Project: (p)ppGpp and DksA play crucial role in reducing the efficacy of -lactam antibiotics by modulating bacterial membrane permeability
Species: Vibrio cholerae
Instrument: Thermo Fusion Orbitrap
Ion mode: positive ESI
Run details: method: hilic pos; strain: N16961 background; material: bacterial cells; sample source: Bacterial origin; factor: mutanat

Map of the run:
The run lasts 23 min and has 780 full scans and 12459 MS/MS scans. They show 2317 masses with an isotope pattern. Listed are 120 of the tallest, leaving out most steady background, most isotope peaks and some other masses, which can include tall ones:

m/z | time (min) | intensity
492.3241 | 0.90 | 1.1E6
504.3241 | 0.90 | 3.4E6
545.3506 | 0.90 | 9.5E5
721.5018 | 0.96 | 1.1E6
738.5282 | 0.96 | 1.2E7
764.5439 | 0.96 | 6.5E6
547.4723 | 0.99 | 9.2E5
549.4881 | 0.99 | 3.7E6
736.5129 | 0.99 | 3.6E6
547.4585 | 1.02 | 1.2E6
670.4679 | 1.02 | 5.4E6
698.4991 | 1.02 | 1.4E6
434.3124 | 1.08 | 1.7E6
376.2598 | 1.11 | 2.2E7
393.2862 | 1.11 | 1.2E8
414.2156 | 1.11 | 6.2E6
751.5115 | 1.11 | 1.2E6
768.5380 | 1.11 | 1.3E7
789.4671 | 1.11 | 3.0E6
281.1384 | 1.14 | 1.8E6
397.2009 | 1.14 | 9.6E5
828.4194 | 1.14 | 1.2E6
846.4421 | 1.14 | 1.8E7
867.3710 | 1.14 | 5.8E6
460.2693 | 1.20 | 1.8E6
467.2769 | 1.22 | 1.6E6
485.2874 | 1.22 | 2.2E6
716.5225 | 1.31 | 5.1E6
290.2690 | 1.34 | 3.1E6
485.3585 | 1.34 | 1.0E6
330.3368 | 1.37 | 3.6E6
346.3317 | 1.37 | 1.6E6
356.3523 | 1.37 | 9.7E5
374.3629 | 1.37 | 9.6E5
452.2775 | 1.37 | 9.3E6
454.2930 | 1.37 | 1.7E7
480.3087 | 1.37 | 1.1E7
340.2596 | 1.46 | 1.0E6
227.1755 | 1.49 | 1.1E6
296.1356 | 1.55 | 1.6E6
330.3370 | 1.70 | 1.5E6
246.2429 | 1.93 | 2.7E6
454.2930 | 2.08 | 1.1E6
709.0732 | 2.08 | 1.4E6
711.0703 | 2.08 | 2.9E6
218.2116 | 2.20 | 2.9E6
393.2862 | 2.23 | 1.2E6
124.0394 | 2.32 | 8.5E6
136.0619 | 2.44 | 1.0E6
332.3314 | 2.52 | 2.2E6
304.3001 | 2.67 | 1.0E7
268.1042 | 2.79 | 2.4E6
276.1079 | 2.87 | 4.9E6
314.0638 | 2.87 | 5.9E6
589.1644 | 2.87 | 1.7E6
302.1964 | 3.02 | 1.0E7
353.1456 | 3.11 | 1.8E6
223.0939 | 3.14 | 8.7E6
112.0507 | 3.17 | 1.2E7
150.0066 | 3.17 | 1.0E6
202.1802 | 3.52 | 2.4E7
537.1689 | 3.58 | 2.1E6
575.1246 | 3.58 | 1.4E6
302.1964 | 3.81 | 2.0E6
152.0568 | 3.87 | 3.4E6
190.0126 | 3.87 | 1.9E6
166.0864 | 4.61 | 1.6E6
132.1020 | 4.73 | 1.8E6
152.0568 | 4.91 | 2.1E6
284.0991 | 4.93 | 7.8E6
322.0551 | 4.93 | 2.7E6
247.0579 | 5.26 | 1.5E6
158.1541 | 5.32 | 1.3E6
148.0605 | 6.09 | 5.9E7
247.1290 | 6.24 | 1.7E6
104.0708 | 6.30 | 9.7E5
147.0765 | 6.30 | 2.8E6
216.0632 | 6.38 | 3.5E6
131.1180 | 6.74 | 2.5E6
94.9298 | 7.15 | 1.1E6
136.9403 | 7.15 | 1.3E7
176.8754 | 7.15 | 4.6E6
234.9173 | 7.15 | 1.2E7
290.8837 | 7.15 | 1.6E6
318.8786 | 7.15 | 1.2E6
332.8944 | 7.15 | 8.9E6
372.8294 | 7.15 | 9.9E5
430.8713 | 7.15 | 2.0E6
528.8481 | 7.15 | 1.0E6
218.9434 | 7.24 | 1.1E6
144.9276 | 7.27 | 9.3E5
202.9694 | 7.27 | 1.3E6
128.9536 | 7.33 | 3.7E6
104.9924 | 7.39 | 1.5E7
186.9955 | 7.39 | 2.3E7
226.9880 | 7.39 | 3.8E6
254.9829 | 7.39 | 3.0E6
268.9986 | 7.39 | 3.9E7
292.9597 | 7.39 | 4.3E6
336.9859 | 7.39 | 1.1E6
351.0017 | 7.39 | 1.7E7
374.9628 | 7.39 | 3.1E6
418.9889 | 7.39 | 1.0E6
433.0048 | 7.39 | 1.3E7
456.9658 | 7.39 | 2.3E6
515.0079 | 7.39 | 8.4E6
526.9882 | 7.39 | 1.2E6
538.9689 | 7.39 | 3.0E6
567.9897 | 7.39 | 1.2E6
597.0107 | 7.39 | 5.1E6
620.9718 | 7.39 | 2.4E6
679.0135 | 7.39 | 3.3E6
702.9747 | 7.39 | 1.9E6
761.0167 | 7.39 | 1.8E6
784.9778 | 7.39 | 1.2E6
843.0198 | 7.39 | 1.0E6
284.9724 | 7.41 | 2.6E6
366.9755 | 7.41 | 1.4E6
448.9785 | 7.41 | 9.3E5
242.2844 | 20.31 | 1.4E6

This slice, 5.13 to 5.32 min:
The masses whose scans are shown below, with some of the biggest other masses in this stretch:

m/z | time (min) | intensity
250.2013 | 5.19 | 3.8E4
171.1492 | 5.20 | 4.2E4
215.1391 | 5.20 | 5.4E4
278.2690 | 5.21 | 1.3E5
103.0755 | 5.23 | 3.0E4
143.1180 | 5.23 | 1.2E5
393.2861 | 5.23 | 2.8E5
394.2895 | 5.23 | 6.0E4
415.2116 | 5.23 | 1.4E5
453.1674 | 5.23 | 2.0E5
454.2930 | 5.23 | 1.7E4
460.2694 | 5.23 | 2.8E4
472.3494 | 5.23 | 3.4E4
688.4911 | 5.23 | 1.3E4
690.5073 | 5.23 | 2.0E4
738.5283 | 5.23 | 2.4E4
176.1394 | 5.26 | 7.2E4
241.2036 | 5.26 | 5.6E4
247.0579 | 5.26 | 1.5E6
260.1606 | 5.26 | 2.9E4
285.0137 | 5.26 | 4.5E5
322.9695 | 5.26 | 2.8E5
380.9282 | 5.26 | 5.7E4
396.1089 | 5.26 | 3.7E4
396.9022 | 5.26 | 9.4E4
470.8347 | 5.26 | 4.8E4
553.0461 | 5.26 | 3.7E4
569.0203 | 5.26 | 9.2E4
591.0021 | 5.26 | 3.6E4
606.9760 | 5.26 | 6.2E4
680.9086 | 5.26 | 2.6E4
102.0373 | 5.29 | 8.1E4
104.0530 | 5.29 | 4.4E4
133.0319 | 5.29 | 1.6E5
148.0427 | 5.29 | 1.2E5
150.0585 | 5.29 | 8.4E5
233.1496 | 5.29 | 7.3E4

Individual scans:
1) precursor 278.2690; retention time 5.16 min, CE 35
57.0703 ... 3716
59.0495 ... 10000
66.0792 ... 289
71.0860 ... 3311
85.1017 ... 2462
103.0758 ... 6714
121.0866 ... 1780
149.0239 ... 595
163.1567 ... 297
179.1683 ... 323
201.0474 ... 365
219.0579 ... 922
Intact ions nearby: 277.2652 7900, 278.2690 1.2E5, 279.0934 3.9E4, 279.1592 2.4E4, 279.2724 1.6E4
Tentatively 1-[2-(2-methoxyethoxy)ethoxy]decane, CCCCCCCCCCOCCOCCOC or a related isomer (C15H32O3, [M+NH4]+). Class: Organooxygen compounds.
Annotated peaks: 57.0703 C4H9+; 59.0495 C3H7O+; 71.0860 C5H11+; 85.1017 C6H13+; 103.0758 C5H11O2+; 121.0866 C5H13O3+

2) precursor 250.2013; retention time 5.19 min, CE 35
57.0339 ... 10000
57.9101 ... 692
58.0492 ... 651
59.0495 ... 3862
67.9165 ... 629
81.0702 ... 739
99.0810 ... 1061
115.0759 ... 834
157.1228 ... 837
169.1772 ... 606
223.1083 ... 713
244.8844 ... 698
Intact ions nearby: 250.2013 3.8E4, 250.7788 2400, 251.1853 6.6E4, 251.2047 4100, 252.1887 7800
Tentative composition C12H28NO4+.
Chance of each structure for C12H24O4 [M+NH4]+: C=CCOCC(C)OCC(C)OCC(C)O, p=31%; 2-[2-(2-prop-2-enoxypropoxy)propoxy]propan-1-ol, C=CCOC(C)COC(C)COC(C)CO, p=5%; none of these, p=64%
Annotated peaks: 57.0339 C3H5O+; 59.0495 C3H7O+; 81.0702 C6H9+; 99.0810 C6H11O+; 115.0759 C6H11O2+; 157.1228 C9H17O2+

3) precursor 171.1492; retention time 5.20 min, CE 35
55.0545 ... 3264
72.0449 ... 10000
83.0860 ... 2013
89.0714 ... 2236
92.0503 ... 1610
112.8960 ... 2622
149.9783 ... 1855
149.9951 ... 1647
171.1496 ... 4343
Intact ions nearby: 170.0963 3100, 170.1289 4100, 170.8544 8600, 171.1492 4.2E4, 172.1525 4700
[M+H]+ of C9H18N2O; best candidate, uncertain: 3-Cyclohexyl-1,1-dimethylurea, CN(C)C(=O)NC1CCCCC1.
Chance of each structure for C9H18N2O [M+H]+: 3-Cyclohexyl-1,1-dimethylurea, CN(C)C(=O)NC1CCCCC1, p=58%; N,N,4,4,6-pentamethyl-5,6-dihydro-1,3-oxazin-2-amine, CC1CC(C)(C)N=C(N(C)C)O1, p=5%; none of these, p=37%
Annotated peaks: 55.0545 C4H7+; 72.0449 C3H6NO+ (C6H13N lost); 83.0860 C6H11+ (C3H8N2O lost); 89.0714 C3H9N2O+ (C6H10 lost); 92.0503 C6H6N+; 171.1496 C9H19N2O+ (precursor)

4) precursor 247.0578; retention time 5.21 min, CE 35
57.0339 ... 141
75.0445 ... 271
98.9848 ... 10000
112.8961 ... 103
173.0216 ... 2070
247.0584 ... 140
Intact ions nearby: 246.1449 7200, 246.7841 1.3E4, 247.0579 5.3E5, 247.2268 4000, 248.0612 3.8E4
[M+H]+ of C6H15O8P, probably glycero-3-phospho-(1'-glycerol), O=P(O)(OCC(O)CO)OCC(O)CO.
Chance of each structure for C6H15O8P [M+H]+: glycero-3-phospho-(1'-glycerol), O=P(O)(OCC(O)CO)OCC(O)CO, p=72%; O=P(O)(OCC(O)CO)OC(CO)CO, p=4%; none of these, p=24%
Annotated peaks: 98.9848 H4O4P+; 173.0216 C3H10O6P+ (C3H6O2 lost); 247.0584 C6H16O8P+ (precursor)

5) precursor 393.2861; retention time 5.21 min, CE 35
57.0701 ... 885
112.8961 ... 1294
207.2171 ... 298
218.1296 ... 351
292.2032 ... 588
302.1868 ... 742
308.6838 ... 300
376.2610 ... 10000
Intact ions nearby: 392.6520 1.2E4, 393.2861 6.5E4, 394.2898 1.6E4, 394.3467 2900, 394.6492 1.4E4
Tentatively CC(C)(C)C(=O)Nc1cc(NC(=O)C(C)(C)C)cc(NC(=O)C(C)(C)C)c1 or a related isomer (C21H33N3O3, [M+NH4]+). Class: Benzene and substituted derivatives.
Chance of each structure for C21H33N3O3 [M+NH4]+: CC(C)(C)C(=O)Nc1cc(NC(=O)C(C)(C)C)cc(NC(=O)C(C)(C)C)c1, p=36%; none of these, p=64%
Annotated peaks: 57.0701 C4H9+; 292.2032 C16H26N3O2+; 376.2610 C21H34N3O3+ (NH3 lost)

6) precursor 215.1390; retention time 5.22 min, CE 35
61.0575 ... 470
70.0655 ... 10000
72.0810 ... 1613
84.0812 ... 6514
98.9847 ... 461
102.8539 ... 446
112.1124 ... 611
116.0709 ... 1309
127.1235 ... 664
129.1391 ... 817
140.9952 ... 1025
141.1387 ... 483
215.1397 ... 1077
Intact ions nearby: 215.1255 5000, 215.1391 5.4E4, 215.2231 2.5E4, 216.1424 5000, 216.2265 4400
C10H19N2O3+; most likely C10H18N2O3 as [M+H]+. No structure assigned.
Annotated peaks: 70.0655 C4H8N+; 72.0810 C4H10N+; 84.0812 C5H10N+; 112.1124 C7H14N+; 116.0709 C5H10NO2+ (C5H9NO lost); 127.1235 C7H15N2+ (C3H4O3 lost); 129.1391 C7H17N2+ (C3H2O3 lost); 141.1387 C8H17N2+ (C2H2O3 lost); 215.1397 C10H19N2O3+ (precursor)

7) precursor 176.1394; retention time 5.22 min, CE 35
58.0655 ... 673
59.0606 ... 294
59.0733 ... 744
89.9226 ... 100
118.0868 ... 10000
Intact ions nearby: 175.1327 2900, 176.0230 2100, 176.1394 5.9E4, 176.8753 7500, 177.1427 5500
Tentative composition C7H18N3O2+.
Annotated peaks: 58.0655 C3H8N+; 118.0868 C5H12NO2+ (C2H6N2 lost)

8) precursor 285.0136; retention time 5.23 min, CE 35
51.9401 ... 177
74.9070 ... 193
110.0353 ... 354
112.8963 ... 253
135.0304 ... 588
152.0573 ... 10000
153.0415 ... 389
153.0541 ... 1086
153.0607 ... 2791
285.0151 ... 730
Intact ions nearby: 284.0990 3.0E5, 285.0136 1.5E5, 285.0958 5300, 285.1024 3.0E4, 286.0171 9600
Elutes with scan 4, and together they fit one molecule, C6H15O8P, as [M+H]+ there and [M+K]+ here. The ion is then C6H15KO8P+.

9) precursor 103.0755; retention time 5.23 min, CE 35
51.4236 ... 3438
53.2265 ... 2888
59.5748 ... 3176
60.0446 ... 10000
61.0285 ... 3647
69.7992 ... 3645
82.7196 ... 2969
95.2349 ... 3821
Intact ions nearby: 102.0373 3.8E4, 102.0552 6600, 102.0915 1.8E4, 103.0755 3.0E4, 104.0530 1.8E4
The ion is C5H11O2+. May be an in-source fragment. Much of the strong signal is not assigned to this ion.

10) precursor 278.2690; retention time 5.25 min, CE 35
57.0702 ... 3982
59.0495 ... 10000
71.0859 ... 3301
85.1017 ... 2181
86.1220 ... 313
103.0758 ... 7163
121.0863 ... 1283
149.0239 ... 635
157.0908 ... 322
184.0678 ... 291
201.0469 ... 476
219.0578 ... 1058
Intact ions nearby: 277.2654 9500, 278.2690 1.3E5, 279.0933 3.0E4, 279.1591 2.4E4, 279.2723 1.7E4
Tentatively 1-[2-(2-methoxyethoxy)ethoxy]decane, CCCCCCCCCCOCCOCCOC or a related isomer (C15H32O3, [M+NH4]+). Class: Organooxygen compounds.
Annotated peaks: 57.0702 C4H9+; 59.0495 C3H7O+; 71.0859 C5H11+; 85.1017 C6H13+; 103.0758 C5H11O2+; 121.0863 C5H13O3+

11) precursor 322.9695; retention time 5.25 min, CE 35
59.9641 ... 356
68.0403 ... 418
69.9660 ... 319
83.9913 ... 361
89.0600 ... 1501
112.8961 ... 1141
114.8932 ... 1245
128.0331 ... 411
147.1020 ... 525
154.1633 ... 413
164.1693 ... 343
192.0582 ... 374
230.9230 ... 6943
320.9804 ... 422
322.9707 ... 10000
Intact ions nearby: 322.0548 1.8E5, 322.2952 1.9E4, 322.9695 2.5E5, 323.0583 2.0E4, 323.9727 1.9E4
Reads as inorganic or metal-containing ion.

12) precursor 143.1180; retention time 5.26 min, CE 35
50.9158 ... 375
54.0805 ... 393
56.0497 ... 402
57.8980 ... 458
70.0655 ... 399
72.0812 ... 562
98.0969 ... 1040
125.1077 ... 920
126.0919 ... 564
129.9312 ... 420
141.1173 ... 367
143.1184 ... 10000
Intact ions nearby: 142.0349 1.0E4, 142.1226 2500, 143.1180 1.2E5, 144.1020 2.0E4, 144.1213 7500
C7H15N2O+; most likely C7H14N2O as [M+H]+. No structure assigned.
Annotated peaks: 56.0497 C3H6N+ (C4H9NO lost); 70.0655 C4H8N+ (C3H7NO lost); 72.0812 C4H10N+ (C3H5NO lost); 98.0969 C6H12N+ (CH3NO lost); 125.1077 C7H13N2+ (H2O lost); 126.0919 C7H12NO+ (NH3 lost); 143.1184 C7H15N2O+ (precursor)

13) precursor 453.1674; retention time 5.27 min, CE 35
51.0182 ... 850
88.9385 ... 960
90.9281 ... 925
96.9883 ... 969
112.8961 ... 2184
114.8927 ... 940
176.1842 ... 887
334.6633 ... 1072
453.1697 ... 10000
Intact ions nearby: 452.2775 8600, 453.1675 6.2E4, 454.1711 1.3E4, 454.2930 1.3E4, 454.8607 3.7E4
Tentative composition C24H30KO6+. This ion alone may not settle the call.

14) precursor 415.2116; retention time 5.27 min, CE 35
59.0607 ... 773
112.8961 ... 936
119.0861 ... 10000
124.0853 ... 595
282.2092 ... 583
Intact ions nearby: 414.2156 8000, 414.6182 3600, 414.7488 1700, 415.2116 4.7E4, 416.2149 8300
Tentative composition C24H31O6+.
Annotated peaks: 119.0861 C9H11+

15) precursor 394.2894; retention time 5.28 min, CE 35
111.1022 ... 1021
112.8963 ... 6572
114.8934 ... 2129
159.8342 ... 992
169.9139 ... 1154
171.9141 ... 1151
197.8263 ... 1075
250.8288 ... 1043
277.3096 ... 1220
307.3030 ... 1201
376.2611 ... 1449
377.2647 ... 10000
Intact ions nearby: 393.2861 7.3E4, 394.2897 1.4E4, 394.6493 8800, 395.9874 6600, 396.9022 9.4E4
Tentative composition C21H37N4O3+. What was isolated is the M+1 isotope of that ion.

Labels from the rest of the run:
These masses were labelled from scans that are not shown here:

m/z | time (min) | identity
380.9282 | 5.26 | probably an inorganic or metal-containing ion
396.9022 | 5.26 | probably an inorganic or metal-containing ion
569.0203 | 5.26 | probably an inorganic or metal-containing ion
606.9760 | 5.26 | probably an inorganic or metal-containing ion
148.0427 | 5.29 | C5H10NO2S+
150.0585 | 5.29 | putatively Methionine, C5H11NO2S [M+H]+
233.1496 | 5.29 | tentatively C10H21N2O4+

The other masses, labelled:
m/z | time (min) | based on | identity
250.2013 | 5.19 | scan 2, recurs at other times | tentatively C12H28NO4+ (perhaps background, or a peak's tail)
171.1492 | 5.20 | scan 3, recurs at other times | tentatively 3-Cyclohexyl-1,1-dimethylurea, C9H18N2O [M+H]+ (perhaps background, or a peak's tail)
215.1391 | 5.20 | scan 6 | probably C10H18N2O3 [M+H]+
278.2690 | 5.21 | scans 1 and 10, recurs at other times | tentatively 1-[2-(2-methoxyethoxy)ethoxy]decane or an isomer, C15H32O3 [M+NH4]+, usually a lab contaminant (perhaps background, or a peak's tail)
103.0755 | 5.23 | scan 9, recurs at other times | probably C5H11O2+ (the spectrum may be mixed) (perhaps background, or a peak's tail)
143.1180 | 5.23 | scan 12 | probably C7H14N2O [M+H]+
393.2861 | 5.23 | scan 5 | tentatively CC(C)(C)C(=O)Nc1cc(NC(=O)C(C)(C)C)cc(NC(=O)C(C)(C)C)c1 or an isomer, C21H33N3O3 [M+NH4]+, usually a lab contaminant
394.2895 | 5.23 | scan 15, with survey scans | probably an isotope peak of 393.2861
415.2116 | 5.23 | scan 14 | tentatively C24H31O6+
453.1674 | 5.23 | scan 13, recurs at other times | tentatively C24H30KO6+ (perhaps background, or a peak's tail)
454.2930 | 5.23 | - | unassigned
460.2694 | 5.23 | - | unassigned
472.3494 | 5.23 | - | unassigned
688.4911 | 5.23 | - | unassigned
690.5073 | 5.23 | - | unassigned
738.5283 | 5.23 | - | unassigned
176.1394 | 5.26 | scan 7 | tentatively C7H18N3O2+
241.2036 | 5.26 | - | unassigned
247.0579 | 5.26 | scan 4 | likely glycero-3-phospho-(1'-glycerol), C6H15O8P [M+H]+
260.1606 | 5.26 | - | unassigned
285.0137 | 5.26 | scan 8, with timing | probably [M+K]+ of the molecule that gives 247.0579 (likely glycero-3-phospho-(1'-glycerol))
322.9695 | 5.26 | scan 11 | probably an inorganic or metal-containing ion
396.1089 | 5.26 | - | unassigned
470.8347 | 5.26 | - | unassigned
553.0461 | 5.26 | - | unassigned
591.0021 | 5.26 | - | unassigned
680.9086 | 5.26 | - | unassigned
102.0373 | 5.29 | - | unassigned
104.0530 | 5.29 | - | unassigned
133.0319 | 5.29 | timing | probably [M+H-NH3]+ of the molecule that gives 150.0585 (putatively Methionine)

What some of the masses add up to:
- At 5.26 min, 2 masses probably come from one molecule, likely glycero-3-phospho-(1'-glycerol) (C6H15O8P): 247.0579 [M+H]+ and 285.0137 [M+K]+.
- At 5.29 min, 2 masses probably come from one molecule, putatively Methionine (C5H11NO2S): 150.0585 [M+H]+ and 133.0319 [M+H-NH3]+.